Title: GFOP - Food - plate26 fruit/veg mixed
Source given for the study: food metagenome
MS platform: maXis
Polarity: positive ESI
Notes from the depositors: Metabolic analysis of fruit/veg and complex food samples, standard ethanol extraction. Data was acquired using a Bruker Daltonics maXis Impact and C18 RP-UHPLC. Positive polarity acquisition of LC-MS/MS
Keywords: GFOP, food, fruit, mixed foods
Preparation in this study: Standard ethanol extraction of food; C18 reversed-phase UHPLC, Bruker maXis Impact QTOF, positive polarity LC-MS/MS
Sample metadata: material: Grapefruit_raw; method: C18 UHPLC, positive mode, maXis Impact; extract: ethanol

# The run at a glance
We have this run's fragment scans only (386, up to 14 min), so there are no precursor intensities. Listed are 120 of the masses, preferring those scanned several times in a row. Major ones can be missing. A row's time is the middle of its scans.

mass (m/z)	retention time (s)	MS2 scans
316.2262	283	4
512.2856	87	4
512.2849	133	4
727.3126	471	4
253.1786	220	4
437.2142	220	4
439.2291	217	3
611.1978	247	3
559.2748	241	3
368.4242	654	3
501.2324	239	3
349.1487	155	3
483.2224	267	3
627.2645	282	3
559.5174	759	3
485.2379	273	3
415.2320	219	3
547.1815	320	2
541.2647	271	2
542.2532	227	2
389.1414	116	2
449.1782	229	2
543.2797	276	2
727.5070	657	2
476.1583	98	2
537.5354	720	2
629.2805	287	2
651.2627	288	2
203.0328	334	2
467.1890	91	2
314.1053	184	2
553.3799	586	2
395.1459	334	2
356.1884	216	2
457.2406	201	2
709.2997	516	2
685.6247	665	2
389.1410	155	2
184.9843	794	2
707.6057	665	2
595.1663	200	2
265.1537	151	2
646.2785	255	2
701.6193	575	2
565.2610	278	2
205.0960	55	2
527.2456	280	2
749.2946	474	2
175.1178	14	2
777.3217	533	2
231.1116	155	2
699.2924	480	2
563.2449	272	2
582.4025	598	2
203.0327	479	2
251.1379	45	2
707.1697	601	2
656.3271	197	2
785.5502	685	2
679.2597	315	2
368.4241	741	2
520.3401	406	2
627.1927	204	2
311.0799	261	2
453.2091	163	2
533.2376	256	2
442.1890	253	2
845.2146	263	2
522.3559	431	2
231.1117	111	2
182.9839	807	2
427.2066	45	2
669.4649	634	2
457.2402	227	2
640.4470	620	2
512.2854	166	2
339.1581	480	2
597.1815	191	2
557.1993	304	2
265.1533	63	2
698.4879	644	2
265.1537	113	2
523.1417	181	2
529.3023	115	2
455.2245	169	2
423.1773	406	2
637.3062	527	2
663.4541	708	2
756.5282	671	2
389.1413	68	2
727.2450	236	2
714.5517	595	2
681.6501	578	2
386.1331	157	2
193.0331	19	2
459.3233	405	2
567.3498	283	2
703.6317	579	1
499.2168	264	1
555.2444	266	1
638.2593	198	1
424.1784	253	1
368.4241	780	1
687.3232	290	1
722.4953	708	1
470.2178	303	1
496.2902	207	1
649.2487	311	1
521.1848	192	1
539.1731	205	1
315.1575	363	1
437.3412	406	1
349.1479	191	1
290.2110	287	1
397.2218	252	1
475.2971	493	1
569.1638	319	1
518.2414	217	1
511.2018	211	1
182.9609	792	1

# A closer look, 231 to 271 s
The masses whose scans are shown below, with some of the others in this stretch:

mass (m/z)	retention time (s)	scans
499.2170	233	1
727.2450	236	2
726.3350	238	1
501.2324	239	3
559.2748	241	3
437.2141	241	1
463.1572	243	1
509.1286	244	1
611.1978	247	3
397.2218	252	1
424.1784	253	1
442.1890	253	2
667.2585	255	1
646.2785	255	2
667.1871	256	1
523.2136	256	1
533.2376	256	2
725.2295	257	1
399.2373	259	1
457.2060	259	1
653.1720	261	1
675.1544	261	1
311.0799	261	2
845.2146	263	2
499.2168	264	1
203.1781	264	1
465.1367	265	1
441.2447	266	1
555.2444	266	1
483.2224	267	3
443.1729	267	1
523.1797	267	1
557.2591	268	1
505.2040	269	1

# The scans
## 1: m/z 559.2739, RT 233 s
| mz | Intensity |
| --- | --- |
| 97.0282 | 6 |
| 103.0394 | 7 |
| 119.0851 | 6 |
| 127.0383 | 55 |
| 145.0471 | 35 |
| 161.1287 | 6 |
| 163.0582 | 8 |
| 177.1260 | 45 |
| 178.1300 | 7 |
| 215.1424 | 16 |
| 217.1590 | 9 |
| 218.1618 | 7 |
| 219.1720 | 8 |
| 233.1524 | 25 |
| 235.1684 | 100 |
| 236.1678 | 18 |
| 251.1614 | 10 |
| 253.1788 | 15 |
Likely formula C27H42O12 ([M+H]+, ion C27H43O12+).
Assigned peaks: 97.0282: C5H5O2+; 103.0394: C4H7O3+; 119.0851: C9H11+; 127.0383: C6H7O3+; 145.0471: C6H9O4+; 163.0582: C6H11O5+; 177.1260: C12H17O+; 215.1424: C15H19O+; 217.1590: C15H21O+; 219.1720: C15H23O+; 233.1524: C15H21O2+; 235.1684: C15H23O2+; 251.1614: C15H23O3+; 253.1788: C15H25O3+

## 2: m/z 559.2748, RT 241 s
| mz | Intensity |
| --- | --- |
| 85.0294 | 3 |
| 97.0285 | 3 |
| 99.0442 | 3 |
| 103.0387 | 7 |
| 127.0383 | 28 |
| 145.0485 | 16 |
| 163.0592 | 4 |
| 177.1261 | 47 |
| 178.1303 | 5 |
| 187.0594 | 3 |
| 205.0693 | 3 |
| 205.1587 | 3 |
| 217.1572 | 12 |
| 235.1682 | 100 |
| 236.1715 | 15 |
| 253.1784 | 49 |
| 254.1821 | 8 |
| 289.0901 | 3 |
Composition C27H43O12+; not identified further.
Assigned peaks: 103.0387: C4H7O3+; 127.0383: C6H7O3+; 145.0485: C6H9O4+; 163.0592: C6H11O5+; 177.1261: C12H17O+; 217.1572: C15H21O+; 235.1682: C15H23O2+; 253.1784: C15H25O3+

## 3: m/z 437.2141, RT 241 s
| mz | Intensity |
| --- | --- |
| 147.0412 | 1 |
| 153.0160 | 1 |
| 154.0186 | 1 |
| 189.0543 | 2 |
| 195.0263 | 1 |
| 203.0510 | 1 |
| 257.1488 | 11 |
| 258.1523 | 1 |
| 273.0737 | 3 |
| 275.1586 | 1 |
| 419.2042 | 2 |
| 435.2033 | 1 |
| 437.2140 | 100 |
Mass differences fit H2O to 419.2042, C6H10O5 to 275.1586, C6H12O6 to 257.1488. Formula: undetermined. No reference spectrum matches.

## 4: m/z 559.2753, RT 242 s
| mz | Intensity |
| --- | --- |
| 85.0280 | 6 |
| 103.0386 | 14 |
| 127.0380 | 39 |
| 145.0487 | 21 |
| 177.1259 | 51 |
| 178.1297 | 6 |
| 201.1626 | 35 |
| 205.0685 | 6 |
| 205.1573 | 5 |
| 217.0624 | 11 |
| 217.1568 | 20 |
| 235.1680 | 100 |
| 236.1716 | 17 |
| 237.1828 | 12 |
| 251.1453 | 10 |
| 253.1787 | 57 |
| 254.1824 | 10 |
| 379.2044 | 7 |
Likely formula C27H42O12 ([M+H]+, ion C27H43O12+).
Assigned peaks: 85.0280: C4H5O2+; 103.0386: C4H7O3+; 127.0380: C6H7O3+; 145.0487: C6H9O4+; 177.1259: C12H17O+; 201.1626: C15H21+; 205.0685: C8H13O6+; 205.1573: C14H21O+; 217.0624: C16H9O+; 217.1568: C15H21O+; 235.1680: C15H23O2+; 237.1828: C15H25O2+; 251.1453: C11H23O6+; 253.1787: C15H25O3+

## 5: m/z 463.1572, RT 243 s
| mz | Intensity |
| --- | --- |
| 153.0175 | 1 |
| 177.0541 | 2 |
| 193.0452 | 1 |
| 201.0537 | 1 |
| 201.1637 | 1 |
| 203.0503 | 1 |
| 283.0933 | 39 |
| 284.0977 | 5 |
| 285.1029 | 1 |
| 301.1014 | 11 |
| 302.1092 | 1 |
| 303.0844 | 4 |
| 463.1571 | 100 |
Likely formula C21H28O10 ([M+Na]+, ion C21H28NaO10+).
Structure candidates for C21H28O10 [M+Na]+, most likely first: COc1ccc2ccc(=O)oc2c1CC(O)C(C)(C)OC1OC(CO)C(O)C(O)C1O 0.18; something else 0.82
Assigned peaks: 177.0541: C10H9O3+; 283.0933: C15H16NaO4+ loss of C6H12O6; 301.1014: C15H18NaO5+ loss of C6H10O5; 463.1571: precursor

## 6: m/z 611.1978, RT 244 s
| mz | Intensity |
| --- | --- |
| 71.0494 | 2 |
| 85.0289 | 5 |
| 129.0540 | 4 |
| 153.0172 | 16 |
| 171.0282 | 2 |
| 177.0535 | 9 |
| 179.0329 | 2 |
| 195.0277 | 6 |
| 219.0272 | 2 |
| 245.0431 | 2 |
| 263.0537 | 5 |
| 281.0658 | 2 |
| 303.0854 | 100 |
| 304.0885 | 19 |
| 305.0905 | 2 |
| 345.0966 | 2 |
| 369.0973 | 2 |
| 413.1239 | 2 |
[M+H]+ of C28H34O15; a weak lead is Hesperidin, COc1ccc(C2CC(=O)c3c(O)cc(OC4OC(COC5OC(C)C(O)C(O)C5O)C(O)C(O)C4O)cc3O2)cc1O or something close to it.
Assigned peaks: 85.0289: C4H5O2+; 153.0172: C7H5O4+; 177.0535: C10H9O3+; 195.0277: C9H7O5+; 263.0537: C13H11O6+; 303.0854: C16H15O6+

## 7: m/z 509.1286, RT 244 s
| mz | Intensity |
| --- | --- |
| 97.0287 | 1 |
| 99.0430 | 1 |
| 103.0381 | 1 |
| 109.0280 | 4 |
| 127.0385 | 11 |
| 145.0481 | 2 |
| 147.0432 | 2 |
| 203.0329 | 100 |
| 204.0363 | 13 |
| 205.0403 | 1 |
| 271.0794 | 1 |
[M+H]+ of C23H24O13; a weak lead is CC(O)(CC(=O)O)CC(=O)OCC1OC(Oc2c3ccoc3cc3oc(=O)ccc23)C(O)C(O)C1O or something close to it.
Assigned peaks: 127.0385: C6H7O3+; 203.0329: C11H7O4+

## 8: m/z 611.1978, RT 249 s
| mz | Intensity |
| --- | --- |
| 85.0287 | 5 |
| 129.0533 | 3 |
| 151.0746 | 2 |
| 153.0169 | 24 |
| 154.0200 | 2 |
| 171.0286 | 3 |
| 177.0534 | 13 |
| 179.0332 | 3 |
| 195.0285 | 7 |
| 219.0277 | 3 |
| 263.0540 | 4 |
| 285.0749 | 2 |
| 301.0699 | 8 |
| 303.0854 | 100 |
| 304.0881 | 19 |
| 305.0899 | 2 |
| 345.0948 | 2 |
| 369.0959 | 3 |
[M+H]+ of C28H34O15; a weak lead is Hesperidin, COc1ccc(C2CC(=O)c3c(O)cc(OC4OC(COC5OC(C)C(O)C(O)C5O)C(O)C(O)C4O)cc3O2)cc1O or something close to it. Likely class: Flavonoids.
Assigned peaks: 85.0287: C4H5O2+; 153.0169: C7H5O4+; 177.0534: C10H9O3+; 195.0285: C9H7O5+; 263.0540: C13H11O6+; 301.0699: C16H13O6+; 303.0854: C16H15O6+

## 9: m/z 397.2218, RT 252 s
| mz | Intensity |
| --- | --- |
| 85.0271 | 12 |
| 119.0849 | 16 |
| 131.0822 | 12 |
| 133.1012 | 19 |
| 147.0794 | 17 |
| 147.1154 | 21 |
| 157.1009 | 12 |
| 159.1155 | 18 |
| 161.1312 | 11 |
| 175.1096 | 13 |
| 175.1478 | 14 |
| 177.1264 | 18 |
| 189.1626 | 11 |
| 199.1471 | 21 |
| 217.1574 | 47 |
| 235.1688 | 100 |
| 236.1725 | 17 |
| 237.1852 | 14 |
Likely formula C21H32O7 ([M+H]+, ion C21H33O7+).
Assigned peaks: 85.0271: C4H5O2+; 119.0849: C9H11+; 133.1012: C10H13+; 147.0794: C10H11O+; 147.1154: C11H15+; 157.1009: C12H13+; 159.1155: C12H15+; 161.1312: C12H17+; 175.1096: C12H15O+; 175.1478: C13H19+; 177.1264: C12H17O+; 189.1626: C14H21+; 199.1471: C15H19+ loss of C6H14O7; 217.1574: C15H21O+ loss of C6H12O6; 235.1688: C15H23O2+ loss of C6H10O5; 237.1852: C15H25O2+ loss of C6H8O5

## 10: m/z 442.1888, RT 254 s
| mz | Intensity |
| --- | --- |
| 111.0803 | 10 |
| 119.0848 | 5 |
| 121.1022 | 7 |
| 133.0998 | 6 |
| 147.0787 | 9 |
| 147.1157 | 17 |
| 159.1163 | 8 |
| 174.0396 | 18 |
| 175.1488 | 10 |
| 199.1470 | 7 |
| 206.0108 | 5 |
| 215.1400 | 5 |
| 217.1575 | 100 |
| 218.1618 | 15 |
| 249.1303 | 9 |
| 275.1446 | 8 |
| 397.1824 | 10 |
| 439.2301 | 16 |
Fragments with one fitting formula: 159.1163 C12H15+, 121.1022 C9H13+. Formula: undetermined. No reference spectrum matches.

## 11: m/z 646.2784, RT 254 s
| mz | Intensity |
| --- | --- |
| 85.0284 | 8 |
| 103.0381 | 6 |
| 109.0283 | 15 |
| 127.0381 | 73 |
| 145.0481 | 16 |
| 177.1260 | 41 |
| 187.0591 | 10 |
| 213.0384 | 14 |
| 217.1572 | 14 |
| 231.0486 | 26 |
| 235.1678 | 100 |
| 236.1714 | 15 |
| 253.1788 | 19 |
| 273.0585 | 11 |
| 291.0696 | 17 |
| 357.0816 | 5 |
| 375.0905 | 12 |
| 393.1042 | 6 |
Fragments with one fitting formula: 103.0381 C4H7O3+, 85.0284 C4H5O2+. Formula: undetermined. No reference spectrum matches.

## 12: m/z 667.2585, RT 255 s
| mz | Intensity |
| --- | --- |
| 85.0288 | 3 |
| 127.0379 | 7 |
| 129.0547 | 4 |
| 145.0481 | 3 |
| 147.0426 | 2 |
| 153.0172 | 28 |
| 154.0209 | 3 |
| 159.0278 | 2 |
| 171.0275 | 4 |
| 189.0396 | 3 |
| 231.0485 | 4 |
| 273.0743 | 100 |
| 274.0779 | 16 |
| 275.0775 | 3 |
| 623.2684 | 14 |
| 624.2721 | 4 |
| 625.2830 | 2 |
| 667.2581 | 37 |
Mass differences fit CO2 to 623.2684. Formula candidates: C32H43O15+ 0.32. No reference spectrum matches.

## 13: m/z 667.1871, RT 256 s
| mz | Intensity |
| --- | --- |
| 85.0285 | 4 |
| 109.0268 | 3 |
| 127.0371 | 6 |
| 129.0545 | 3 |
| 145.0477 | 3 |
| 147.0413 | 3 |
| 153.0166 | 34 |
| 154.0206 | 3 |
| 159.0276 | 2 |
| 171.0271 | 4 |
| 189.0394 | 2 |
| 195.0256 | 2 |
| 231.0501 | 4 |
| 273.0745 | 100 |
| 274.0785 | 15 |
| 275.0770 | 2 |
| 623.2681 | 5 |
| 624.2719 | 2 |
[M+H]+ of C30H34O17; probably 6''-O-Malonylnaringin, CC1OC(OC2C(Oc3cc(O)c4c(c3)OC(c3ccc(O)cc3)CC4=O)OC(COC(=O)CC(=O)O)C(O)C2O)C(O)C(O)C1O or a near isomer.
Assigned peaks: 85.0285: C4H5O2+; 127.0371: C6H7O3+; 153.0166: C7H5O4+; 171.0271: C7H7O5+; 273.0745: C15H13O5+

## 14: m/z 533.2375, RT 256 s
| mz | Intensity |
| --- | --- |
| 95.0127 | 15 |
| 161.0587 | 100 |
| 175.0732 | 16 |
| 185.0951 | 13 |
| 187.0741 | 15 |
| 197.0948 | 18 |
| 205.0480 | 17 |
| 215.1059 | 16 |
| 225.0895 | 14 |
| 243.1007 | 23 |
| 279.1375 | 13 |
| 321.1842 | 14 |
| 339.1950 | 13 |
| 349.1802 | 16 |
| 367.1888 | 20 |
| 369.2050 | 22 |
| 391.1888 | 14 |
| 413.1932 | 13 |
Likely formula C28H36O10 ([M+H]+, ion C28H37O10+).
Structure candidates for C28H36O10 [M+H]+, most likely first: Nomilinic acid, CC(=O)OC(CC(=O)O)C1(C)C(C(C)(C)O)CC(=O)C2(C)C1CCC1(C)C(c3ccoc3)OC(=O)C3OC312 0.48; CC(=O)OC(C)(C)C1C(=O)CC2(C)C(CCC3(C)C(c4ccoc4)OC(=O)C4OC432)C1(C)C(O)CC(=O)O 0.06; CC(=O)OC1CC2C(C)(C)OC(=O)CC(O)C2(C)C2C(O)CC3(C)C(c4ccoc4)OC(=O)C4OC43C12C 0.05; something else 0.41
Assigned peaks: 95.0127: C5H3O2+; 161.0587: C10H9O2+; 175.0732: C11H11O2+; 185.0951: C13H13O+; 187.0741: C12H11O2+; 197.0948: C14H13O+; 205.0480: C11H9O4+; 215.1059: C14H15O2+; 225.0895: C15H13O2+; 243.1007: C15H15O3+; 279.1375: C19H19O2+; 321.1842: C22H25O2+; 339.1950: C22H27O3+ loss of C6H10O7; 367.1888: C23H27O4+ loss of C5H10O6; 369.2050: C23H29O4+ loss of C5H8O6; 391.1888: C25H27O4+; 413.1932: C24H29O6+ loss of C4H8O4

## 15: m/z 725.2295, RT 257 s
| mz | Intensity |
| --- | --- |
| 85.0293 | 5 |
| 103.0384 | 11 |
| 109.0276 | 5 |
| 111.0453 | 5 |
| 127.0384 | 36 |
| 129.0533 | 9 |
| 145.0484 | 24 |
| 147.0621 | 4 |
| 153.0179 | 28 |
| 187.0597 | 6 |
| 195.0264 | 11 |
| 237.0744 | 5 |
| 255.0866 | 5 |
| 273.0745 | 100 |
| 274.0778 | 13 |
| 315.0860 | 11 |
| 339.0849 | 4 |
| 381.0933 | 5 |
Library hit: Melitidin; C33H40O18; [M+H]+; C(=O)(CC(C)(O)CC(=O)O)OCC1OC(Oc2cc(O)c3c(c2)OC(c2ccc(O)cc2)CC3=O)C(OC2OC(C)C(O)C(O)C2O)C(O)C1O. Regioisomers cannot be ruled out by MS2. Belongs to Flavonoids.
Assigned peaks: 85.0293: C4H5O2+; 103.0384: C4H7O3+; 109.0276: C6H5O2+; 127.0384: C6H7O3+; 129.0533: C6H9O3+; 145.0484: C6H9O4+; 153.0179: C7H5O4+; 187.0597: C8H11O5+; 195.0264: C9H7O5+; 237.0744: C12H13O5+; 255.0866: C12H15O6+; 273.0745: C15H13O5+; 315.0860: C17H15O6+; 339.0849: C19H15O6+

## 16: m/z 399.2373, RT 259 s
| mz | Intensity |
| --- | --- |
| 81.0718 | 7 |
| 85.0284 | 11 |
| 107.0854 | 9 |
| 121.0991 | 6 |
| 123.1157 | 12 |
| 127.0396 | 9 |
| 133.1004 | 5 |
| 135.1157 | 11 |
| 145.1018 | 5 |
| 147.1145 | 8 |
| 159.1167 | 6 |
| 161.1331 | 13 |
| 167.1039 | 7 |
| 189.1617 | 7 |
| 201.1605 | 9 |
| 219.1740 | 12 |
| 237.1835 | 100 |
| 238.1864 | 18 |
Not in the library, but it fragments like 2-Cyclohexen-1-one, 3-[3-(beta-D-glucopyranosyloxy)butyl]-2,4,4-trimethyl- (CC(CC=C1C(C)C(=O)CCC1(C)C)OC1OC(CO)C(O)C(O)C1O) offset by +26.0157 = +C2H2. Likely C21H34O7, observed as [M+H]+. Most simply C2H2 more (two carbons and a double bond), position undetermined. The link is tentative.
Assigned peaks: 85.0284: C4H5O2+; 107.0854: C8H11+; 121.0991: C9H13+; 123.1157: C9H15+; 127.0396: C6H7O3+; 133.1004: C10H13+; 135.1157: C10H15+; 145.1018: C11H13+; 147.1145: C11H15+; 159.1167: C12H15+; 161.1331: C12H17+; 201.1605: C15H21+ loss of C6H14O7; 219.1740: C15H23O+ loss of C6H12O6; 237.1835: C15H25O2+ loss of C6H10O5

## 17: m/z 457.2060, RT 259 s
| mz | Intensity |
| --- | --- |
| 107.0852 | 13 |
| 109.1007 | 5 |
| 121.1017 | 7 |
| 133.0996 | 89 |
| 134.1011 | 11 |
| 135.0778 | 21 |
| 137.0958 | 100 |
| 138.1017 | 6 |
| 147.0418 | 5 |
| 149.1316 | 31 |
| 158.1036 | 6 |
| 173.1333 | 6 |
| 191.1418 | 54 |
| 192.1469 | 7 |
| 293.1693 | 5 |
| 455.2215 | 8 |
Likely formula C22H32O10 ([M+H]+, ion C22H33O10+).
Structure candidates for C22H32O10 [M+H]+, most likely first: CC1=CC(=O)CC(C)(C)C1C=CC(C)OC1OC(COC(=O)CC(=O)O)C(O)C(O)C1O (in silico) 0.21; something else 0.79
Assigned peaks: 107.0852: C8H11+; 109.1007: C8H13+; 121.1017: C9H13+; 133.0996: C10H13+; 135.0778: C9H11O+; 137.0958: C9H13O+; 147.0418: C9H7O2+; 149.1316: C11H17+; 173.1333: C13H17+; 191.1418: C13H19O+

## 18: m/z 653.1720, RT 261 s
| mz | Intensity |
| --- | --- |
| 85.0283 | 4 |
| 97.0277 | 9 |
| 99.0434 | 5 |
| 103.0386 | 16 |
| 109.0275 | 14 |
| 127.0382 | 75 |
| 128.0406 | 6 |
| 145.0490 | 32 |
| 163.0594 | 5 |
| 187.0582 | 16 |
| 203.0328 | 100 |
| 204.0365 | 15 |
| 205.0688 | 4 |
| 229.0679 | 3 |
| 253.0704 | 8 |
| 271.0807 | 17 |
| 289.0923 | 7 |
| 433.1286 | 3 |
Composition C29H33O17+; not identified further.
Assigned peaks: 97.0277: C5H5O2+; 99.0434: C5H7O2+; 103.0386: C4H7O3+; 109.0275: C6H5O2+; 127.0382: C6H7O3+; 145.0490: C6H9O4+; 163.0594: C6H11O5+; 187.0582: C8H11O5+; 203.0328: C11H7O4+; 205.0688: C8H13O6+; 253.0704: C12H13O6+; 271.0807: C12H15O7+; 289.0923: C12H17O8+

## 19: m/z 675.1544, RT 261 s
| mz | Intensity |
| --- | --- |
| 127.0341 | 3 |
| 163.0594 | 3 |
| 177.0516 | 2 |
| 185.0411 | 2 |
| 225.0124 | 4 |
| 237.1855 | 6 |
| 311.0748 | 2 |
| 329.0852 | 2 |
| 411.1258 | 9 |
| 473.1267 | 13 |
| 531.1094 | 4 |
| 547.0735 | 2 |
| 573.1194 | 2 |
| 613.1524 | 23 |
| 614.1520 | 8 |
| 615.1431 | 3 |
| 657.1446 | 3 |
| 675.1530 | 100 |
Likely formula C29H32O17 ([M+Na]+, ion C29H32NaO17+). This scan alone may not settle the call.
Structure candidates for C29H32O17 [M+Na]+, most likely first: COc1cc(-c2oc3c(OC)c(O)cc(O)c3c(=O)c2OC2OC(COC(=O)CC(C)(O)CC(=O)O)C(O)C(O)C2O)ccc1O 0.23; COc1cc(-c2oc3cc(O)cc(O)c3c(=O)c2OC2OC(COC(=O)CC(C)(O)CC(=O)O)C(O)C(O)C2O)cc(OC)c1O (in silico) 0.06; something else 0.71
Assigned peaks: 127.0341: C4H8NaO3+; 163.0594: C6H11O5+; 185.0411: C6H10NaO5+; 225.0124: C11H6NaO4+; 237.1855: C15H25O2+; 547.0735: C24H19O15+; 613.1524: C28H30NaO14+ loss of CH2O3; 657.1446: C29H30NaO16+ loss of H2O; 675.1530: precursor

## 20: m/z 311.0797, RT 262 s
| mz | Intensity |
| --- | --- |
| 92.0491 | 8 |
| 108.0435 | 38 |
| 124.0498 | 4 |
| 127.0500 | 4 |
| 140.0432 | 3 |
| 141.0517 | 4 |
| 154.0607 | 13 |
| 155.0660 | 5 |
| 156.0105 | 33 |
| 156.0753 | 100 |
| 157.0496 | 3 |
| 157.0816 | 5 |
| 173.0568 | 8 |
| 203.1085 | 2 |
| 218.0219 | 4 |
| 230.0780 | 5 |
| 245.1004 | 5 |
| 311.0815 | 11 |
[M+H]+ of C12H14N4O4S, probably Sulfadimethoxine, COc1cc(NS(=O)(=O)c2ccc(N)cc2)nc(OC)n1. Likely class: Benzene and substituted derivatives.
Structure candidates for C12H14N4O4S [M+H]+, most likely first: Sulfadimethoxine, COc1cc(NS(=O)(=O)c2ccc(N)cc2)nc(OC)n1 0.78; sulphamoprine, COc1cc(OC)nc(NS(=O)(=O)c2ccc(N)cc2)n1 0.09; Sulfadoxine, COc1ncnc(NS(=O)(=O)c2ccc(N)cc2)c1OC 0.05; something else 0.08
Assigned peaks: 92.0491: C6H6N+; 108.0435: C6H6NO+; 154.0607: C6H8N3O2+ loss of C6H7NO2S; 156.0105: C6H6NO2S+ loss of C6H9N3O2; 156.0753: C6H10N3O2+ loss of C6H5NO2S; 218.0219: C6H8N3O4S+ loss of C6H7N; 245.1004: C12H13N4O2+ loss of H2O2S; 311.0815: precursor

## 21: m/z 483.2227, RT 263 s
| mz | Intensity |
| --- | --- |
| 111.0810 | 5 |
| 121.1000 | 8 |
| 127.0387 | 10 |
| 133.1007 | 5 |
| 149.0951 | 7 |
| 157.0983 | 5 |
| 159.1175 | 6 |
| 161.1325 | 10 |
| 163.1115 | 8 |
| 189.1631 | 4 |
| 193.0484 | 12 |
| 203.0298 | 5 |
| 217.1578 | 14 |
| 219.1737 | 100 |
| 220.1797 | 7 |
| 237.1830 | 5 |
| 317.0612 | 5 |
Likely formula C24H34O10 ([M+H]+, ion C24H35O10+). Likely class: Prenol lipids. This scan alone may not settle the call.
Assigned peaks: 111.0810: C7H11O+; 121.1000: C9H13+; 127.0387: C6H7O3+; 133.1007: C10H13+; 149.0951: C10H13O+; 159.1175: C12H15+; 161.1325: C12H17+; 163.1115: C11H15O+; 189.1631: C14H21+; 193.0484: C10H9O4+; 217.1578: C15H21O+; 219.1737: C15H23O+; 237.1830: C15H25O2+

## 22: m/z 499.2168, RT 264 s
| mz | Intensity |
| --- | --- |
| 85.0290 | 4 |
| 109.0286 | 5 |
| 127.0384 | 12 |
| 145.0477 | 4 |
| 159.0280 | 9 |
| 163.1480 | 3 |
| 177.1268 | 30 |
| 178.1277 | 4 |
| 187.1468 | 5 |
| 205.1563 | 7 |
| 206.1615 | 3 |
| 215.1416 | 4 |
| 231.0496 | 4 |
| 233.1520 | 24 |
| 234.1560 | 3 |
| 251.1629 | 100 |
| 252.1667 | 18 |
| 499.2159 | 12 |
Likely formula C22H36O11 ([M+Na]+, ion C22H36NaO11+). This scan alone may not settle the call.
Structure candidates for C22H36O11 [M+Na]+, most likely first: CC(O)(CC(=O)O)CC(=O)OCC1OC(OC2CC3C(O)CC2(C)C3(C)C)C(O)C(O)C1O 0.15; something else 0.85
Assigned peaks: 85.0290: C4H5O2+; 109.0286: C6H5O2+; 127.0384: C6H7O3+; 159.0280: C6H7O5+; 177.1268: C12H17O+; 187.1468: C14H19+; 231.0496: C9H11O7+; 499.2159: precursor

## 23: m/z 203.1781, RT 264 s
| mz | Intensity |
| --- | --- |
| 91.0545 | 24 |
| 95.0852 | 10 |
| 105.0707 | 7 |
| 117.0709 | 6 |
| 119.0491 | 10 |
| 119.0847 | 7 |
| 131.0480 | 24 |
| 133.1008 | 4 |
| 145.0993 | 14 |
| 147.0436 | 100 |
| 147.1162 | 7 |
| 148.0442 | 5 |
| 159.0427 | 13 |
Ion formula probably C15H23+. Some main peaks are unassigned, so the spectrum may be mixed.

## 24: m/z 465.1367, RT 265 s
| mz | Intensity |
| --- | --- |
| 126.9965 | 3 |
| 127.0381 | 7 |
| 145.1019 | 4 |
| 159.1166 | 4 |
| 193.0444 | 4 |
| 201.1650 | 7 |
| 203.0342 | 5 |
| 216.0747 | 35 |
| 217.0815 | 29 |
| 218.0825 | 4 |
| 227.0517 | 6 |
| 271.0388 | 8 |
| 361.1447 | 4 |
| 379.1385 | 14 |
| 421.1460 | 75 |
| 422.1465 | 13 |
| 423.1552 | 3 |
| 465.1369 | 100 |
Likely formula C20H26O11 ([M+Na]+, ion C20H26NaO11+).
Structure candidates for C20H26O11 [M+Na]+, most likely first: CC=Cc1cc(OC)c(OC2OC(COC(=O)CC(=O)O)C(O)C(O)C2O)c(OC)c1 (in silico) 0.18; something else 0.82
Assigned peaks: 127.0381: C6H7O3+; 145.1019: C11H13+; 159.1166: C12H15+; 193.0444: C8H10NaO4+; 203.0342: C11H7O4+; 217.0815: C11H14NaO3+; 271.0388: C9H12NaO8+ loss of C11H14O3; 379.1385: C19H23O8+ loss of CH3NaO3; 421.1460: C19H26NaO9+ loss of CO2; 465.1369: precursor

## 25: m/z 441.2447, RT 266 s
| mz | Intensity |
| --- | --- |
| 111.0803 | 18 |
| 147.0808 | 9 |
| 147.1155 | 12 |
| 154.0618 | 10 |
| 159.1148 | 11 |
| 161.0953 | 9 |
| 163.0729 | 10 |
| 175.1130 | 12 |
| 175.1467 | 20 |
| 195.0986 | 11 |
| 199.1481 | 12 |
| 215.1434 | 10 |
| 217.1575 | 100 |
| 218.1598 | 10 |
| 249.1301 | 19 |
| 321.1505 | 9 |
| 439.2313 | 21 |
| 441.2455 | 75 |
Formula candidates: C23H37O8+ 0.48. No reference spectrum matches.

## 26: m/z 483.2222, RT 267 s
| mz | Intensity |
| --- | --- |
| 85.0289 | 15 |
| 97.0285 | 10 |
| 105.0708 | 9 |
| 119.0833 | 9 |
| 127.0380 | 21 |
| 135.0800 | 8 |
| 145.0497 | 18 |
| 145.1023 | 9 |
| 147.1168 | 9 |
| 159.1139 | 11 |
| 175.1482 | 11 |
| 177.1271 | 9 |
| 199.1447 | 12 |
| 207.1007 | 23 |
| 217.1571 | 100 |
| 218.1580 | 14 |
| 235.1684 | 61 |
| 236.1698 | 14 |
Likely formula C24H34O10 ([M+H]+, ion C24H35O10+). This scan alone may not settle the call.
Assigned peaks: 85.0289: C4H5O2+; 97.0285: C5H5O2+; 105.0708: C8H9+; 119.0833: C9H11+; 127.0380: C6H7O3+; 135.0800: C9H11O+; 145.0497: C6H9O4+; 147.1168: C11H15+; 175.1482: C13H19+; 177.1271: C12H17O+; 199.1447: C15H19+; 207.1007: C12H15O3+; 217.1571: C15H21O+; 235.1684: C15H23O2+

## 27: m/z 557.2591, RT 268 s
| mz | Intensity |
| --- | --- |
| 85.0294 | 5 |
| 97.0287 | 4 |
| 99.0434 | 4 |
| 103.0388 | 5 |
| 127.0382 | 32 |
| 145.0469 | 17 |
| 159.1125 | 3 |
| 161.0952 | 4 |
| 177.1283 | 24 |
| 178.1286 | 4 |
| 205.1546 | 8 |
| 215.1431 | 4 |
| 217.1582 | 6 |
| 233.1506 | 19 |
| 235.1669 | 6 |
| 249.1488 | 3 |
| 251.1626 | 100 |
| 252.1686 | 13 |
Ion formula probably C27H41O12+.
Assigned peaks: 85.0294: C4H5O2+; 97.0287: C5H5O2+; 99.0434: C5H7O2+; 103.0388: C4H7O3+; 127.0382: C6H7O3+; 145.0469: C6H9O4+; 177.1283: C12H17O+; 215.1431: C15H19O+; 217.1582: C15H21O+; 233.1506: C15H21O2+; 235.1669: C15H23O2+; 251.1626: C15H23O3+

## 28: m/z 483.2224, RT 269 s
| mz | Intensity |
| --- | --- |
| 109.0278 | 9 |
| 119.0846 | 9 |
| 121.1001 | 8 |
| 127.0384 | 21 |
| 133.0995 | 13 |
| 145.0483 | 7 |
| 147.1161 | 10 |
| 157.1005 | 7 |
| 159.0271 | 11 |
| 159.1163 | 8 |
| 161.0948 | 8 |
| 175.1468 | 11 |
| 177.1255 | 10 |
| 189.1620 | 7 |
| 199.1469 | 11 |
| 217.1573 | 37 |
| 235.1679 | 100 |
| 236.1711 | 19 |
Composition C24H35O10+; not identified further.
Assigned peaks: 109.0278: C6H5O2+; 119.0846: C9H11+; 121.1001: C9H13+; 127.0384: C6H7O3+; 133.0995: C10H13+; 145.0483: C6H9O4+; 147.1161: C11H15+; 157.1005: C12H13+; 159.0271: C6H7O5+; 159.1163: C12H15+; 161.0948: C11H13O+; 175.1468: C13H19+; 177.1255: C12H17O+; 189.1620: C14H21+; 199.1469: C15H19+; 217.1573: C15H21O+; 235.1679: C15H23O2+

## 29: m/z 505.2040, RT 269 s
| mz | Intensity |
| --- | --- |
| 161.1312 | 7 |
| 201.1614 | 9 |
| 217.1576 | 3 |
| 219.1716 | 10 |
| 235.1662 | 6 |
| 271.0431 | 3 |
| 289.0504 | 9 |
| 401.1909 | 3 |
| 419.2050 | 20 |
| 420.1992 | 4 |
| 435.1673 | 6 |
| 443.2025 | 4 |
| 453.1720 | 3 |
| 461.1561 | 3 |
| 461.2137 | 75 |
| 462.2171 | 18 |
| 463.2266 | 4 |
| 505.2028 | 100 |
Appears at about the same time as scan 21, and together they fit one molecule, C24H34O10, as [M+H]+ there and [M+Na]+ here. So this ion is probably C24H34NaO10+.
Assigned peaks: 161.1312: C12H17+; 443.2025: C23H32NaO7+ loss of CH2O3; 461.2137: C23H34NaO8+ loss of CO2; 505.2028: precursor

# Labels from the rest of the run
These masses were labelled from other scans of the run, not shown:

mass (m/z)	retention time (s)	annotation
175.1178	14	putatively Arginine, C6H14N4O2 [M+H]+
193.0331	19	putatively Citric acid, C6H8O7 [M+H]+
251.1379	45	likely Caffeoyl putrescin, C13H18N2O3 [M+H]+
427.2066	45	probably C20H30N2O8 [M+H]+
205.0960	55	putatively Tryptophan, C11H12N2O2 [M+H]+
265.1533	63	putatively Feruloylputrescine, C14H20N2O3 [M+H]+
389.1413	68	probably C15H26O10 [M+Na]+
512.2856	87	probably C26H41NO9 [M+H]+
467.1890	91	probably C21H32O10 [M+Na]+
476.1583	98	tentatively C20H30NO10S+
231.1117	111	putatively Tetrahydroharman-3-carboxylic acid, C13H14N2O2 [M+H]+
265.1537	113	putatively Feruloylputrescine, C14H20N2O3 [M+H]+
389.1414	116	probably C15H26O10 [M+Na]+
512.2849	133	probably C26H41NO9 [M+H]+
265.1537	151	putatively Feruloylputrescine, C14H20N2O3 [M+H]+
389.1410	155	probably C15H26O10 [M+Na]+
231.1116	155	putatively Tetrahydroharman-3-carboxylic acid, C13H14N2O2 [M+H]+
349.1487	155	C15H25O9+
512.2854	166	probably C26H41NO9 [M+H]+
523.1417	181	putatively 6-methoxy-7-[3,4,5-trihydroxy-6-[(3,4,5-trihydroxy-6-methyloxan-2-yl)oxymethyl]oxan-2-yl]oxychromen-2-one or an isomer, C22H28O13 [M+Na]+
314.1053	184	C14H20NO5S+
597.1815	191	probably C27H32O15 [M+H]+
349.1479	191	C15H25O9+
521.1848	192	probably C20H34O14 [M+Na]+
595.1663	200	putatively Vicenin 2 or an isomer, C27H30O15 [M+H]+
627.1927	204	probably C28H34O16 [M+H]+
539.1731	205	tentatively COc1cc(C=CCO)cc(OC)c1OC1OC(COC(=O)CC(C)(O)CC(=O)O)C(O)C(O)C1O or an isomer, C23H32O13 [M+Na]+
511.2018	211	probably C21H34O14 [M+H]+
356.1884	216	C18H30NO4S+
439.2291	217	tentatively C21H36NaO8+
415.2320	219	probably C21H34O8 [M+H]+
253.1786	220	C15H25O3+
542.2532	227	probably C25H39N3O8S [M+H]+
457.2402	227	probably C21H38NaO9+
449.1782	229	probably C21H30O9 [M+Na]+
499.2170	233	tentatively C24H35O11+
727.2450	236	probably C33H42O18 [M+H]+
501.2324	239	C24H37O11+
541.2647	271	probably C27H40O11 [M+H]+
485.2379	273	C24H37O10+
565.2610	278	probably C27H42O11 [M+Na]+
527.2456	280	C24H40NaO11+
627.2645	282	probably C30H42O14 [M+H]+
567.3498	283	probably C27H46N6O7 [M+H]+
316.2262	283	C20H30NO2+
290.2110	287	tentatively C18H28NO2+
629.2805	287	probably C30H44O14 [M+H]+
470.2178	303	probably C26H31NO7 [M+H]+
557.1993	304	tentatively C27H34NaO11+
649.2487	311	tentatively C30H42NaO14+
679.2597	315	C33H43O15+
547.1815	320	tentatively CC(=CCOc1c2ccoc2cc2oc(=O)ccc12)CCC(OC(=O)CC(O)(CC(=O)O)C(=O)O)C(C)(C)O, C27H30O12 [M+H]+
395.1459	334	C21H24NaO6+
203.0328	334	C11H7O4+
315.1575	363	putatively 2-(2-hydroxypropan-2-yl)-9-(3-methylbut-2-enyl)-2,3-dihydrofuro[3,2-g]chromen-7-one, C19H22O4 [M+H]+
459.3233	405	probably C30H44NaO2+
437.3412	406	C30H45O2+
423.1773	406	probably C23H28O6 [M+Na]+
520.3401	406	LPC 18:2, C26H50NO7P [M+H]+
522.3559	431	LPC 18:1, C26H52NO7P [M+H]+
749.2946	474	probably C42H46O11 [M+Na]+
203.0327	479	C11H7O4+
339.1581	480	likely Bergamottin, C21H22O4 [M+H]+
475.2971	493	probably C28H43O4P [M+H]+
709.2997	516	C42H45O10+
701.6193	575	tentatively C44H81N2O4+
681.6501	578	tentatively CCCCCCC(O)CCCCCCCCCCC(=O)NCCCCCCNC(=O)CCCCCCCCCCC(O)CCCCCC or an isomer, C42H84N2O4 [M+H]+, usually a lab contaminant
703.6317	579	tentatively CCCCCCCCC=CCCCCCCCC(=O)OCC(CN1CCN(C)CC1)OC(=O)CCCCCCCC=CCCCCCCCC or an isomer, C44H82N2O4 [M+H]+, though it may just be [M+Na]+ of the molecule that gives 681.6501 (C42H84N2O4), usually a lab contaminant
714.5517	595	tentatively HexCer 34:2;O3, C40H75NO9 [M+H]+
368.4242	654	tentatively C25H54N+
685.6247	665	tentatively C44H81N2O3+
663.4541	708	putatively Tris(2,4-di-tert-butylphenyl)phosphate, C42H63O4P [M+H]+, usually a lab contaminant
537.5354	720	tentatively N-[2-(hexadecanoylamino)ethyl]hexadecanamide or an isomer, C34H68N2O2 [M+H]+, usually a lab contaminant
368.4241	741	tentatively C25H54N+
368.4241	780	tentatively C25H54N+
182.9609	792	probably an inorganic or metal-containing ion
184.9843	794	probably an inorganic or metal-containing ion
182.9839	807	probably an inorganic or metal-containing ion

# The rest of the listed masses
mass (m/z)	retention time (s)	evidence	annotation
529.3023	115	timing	probably [2M+H]+ of the molecule that gives 265.1537 (putatively Feruloylputrescine)
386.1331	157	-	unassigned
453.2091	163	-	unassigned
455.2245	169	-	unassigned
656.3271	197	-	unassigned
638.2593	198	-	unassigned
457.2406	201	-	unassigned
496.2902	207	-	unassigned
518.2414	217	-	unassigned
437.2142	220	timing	probably [M+Na]+ of the molecule that gives 415.2320 (C21H34O8)
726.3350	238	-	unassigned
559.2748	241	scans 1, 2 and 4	probably C27H42O12 [M+H]+
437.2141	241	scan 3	unassigned
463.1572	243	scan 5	probably C21H28O10 [M+Na]+
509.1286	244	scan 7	tentatively CC(O)(CC(=O)O)CC(=O)OCC1OC(Oc2c3ccoc3cc3oc(=O)ccc23)C(O)C(O)C1O or an isomer, C23H24O13 [M+H]+
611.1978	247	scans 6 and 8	tentatively Hesperidin or an isomer, C28H34O15 [M+H]+
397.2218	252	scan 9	probably C21H32O7 [M+H]+
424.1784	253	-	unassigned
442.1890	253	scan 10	unassigned
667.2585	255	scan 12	unassigned
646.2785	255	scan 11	unassigned
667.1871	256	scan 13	likely 6''-O-Malonylnaringin or an isomer, C30H34O17 [M+H]+
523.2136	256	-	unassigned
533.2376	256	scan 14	probably C28H36O10 [M+H]+
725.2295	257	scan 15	putatively Melitidin or an isomer, C33H40O18 [M+H]+
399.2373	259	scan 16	probably C21H34O7 [M+H]+
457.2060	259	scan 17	probably C22H32O10 [M+H]+
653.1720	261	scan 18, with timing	probably [M+H]+ of the molecule that gives 675.1544 (C29H32O17)
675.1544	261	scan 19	probably C29H32O17 [M+Na]+
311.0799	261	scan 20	likely Sulfadimethoxine, C12H14N4O4S [M+H]+, often an added standard
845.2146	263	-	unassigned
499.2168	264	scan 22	probably C22H36O11 [M+Na]+
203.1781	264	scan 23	tentatively C15H23+ (the spectrum may be mixed)
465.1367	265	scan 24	probably C20H26O11 [M+Na]+
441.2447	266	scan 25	unassigned
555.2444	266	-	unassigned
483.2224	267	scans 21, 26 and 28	probably C24H34O10 [M+H]+
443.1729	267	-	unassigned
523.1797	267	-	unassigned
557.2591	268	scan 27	tentatively C27H41O12+
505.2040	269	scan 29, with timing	probably [M+Na]+ of the molecule that gives 483.2224 (C24H34O10)
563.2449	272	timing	probably [M+Na]+ of the molecule that gives 541.2647 (C27H40O11)
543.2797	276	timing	probably [M+H]+ of the molecule that gives 565.2610 (C27H42O11)
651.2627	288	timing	probably [M+Na]+ of the molecule that gives 629.2805 (C30H44O14)
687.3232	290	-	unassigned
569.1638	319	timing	probably [M+Na]+ of the molecule that gives 547.1815 (C27H30O12)
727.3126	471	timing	probably [M+H]+ of the molecule that gives 749.2946 (C42H46O11)
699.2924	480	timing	probably [2M+Na]+ of the molecule that gives 339.1581 (likely Bergamottin)
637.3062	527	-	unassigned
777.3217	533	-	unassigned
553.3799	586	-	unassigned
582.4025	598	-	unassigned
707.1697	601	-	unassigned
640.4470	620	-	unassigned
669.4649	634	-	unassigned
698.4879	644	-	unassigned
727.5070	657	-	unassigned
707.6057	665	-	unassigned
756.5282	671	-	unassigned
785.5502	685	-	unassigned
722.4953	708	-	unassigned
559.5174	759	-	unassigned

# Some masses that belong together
- At 113 s, 2 masses probably come from one molecule, putatively Feruloylputrescine (C14H20N2O3): 265.1537 [M+H]+ and 529.3023 [2M+H]+.
- At 219 s, 2 masses probably come from one molecule, C21H34O8: 415.2320 [M+H]+ and 437.2142 [M+Na]+.
- At 261 s, 2 masses probably come from one molecule, C29H32O17: 675.1544 [M+Na]+ and 653.1720 [M+H]+.
- At 267 s, 2 masses probably come from one molecule, C24H34O10: 483.2224 [M+H]+ and 505.2040 [M+Na]+.
- At 271 s, 2 masses probably come from one molecule, C27H40O11: 541.2647 [M+H]+ and 563.2449 [M+Na]+.
- At 278 s, 2 masses probably come from one molecule, C27H42O11: 565.2610 [M+Na]+ and 543.2797 [M+H]+.
- At 287 s, 2 masses probably come from one molecule, C30H44O14: 629.2805 [M+H]+ and 651.2627 [M+Na]+.
- At 320 s, 2 masses probably come from one molecule, tentatively CC(=CCOc1c2ccoc2cc2oc(=O)ccc12)CCC(OC(=O)CC(O)(CC(=O)O)C(=O)O)C(C)(C)O (C27H30O12): 547.1815 [M+H]+ and 569.1638 [M+Na]+.
- At 474 s, 2 masses probably come from one molecule, C42H46O11: 749.2946 [M+Na]+ and 727.3126 [M+H]+.
- At 480 s, 2 masses probably come from one molecule, likely Bergamottin (C21H22O4): 339.1581 [M+H]+ and 699.2924 [2M+Na]+.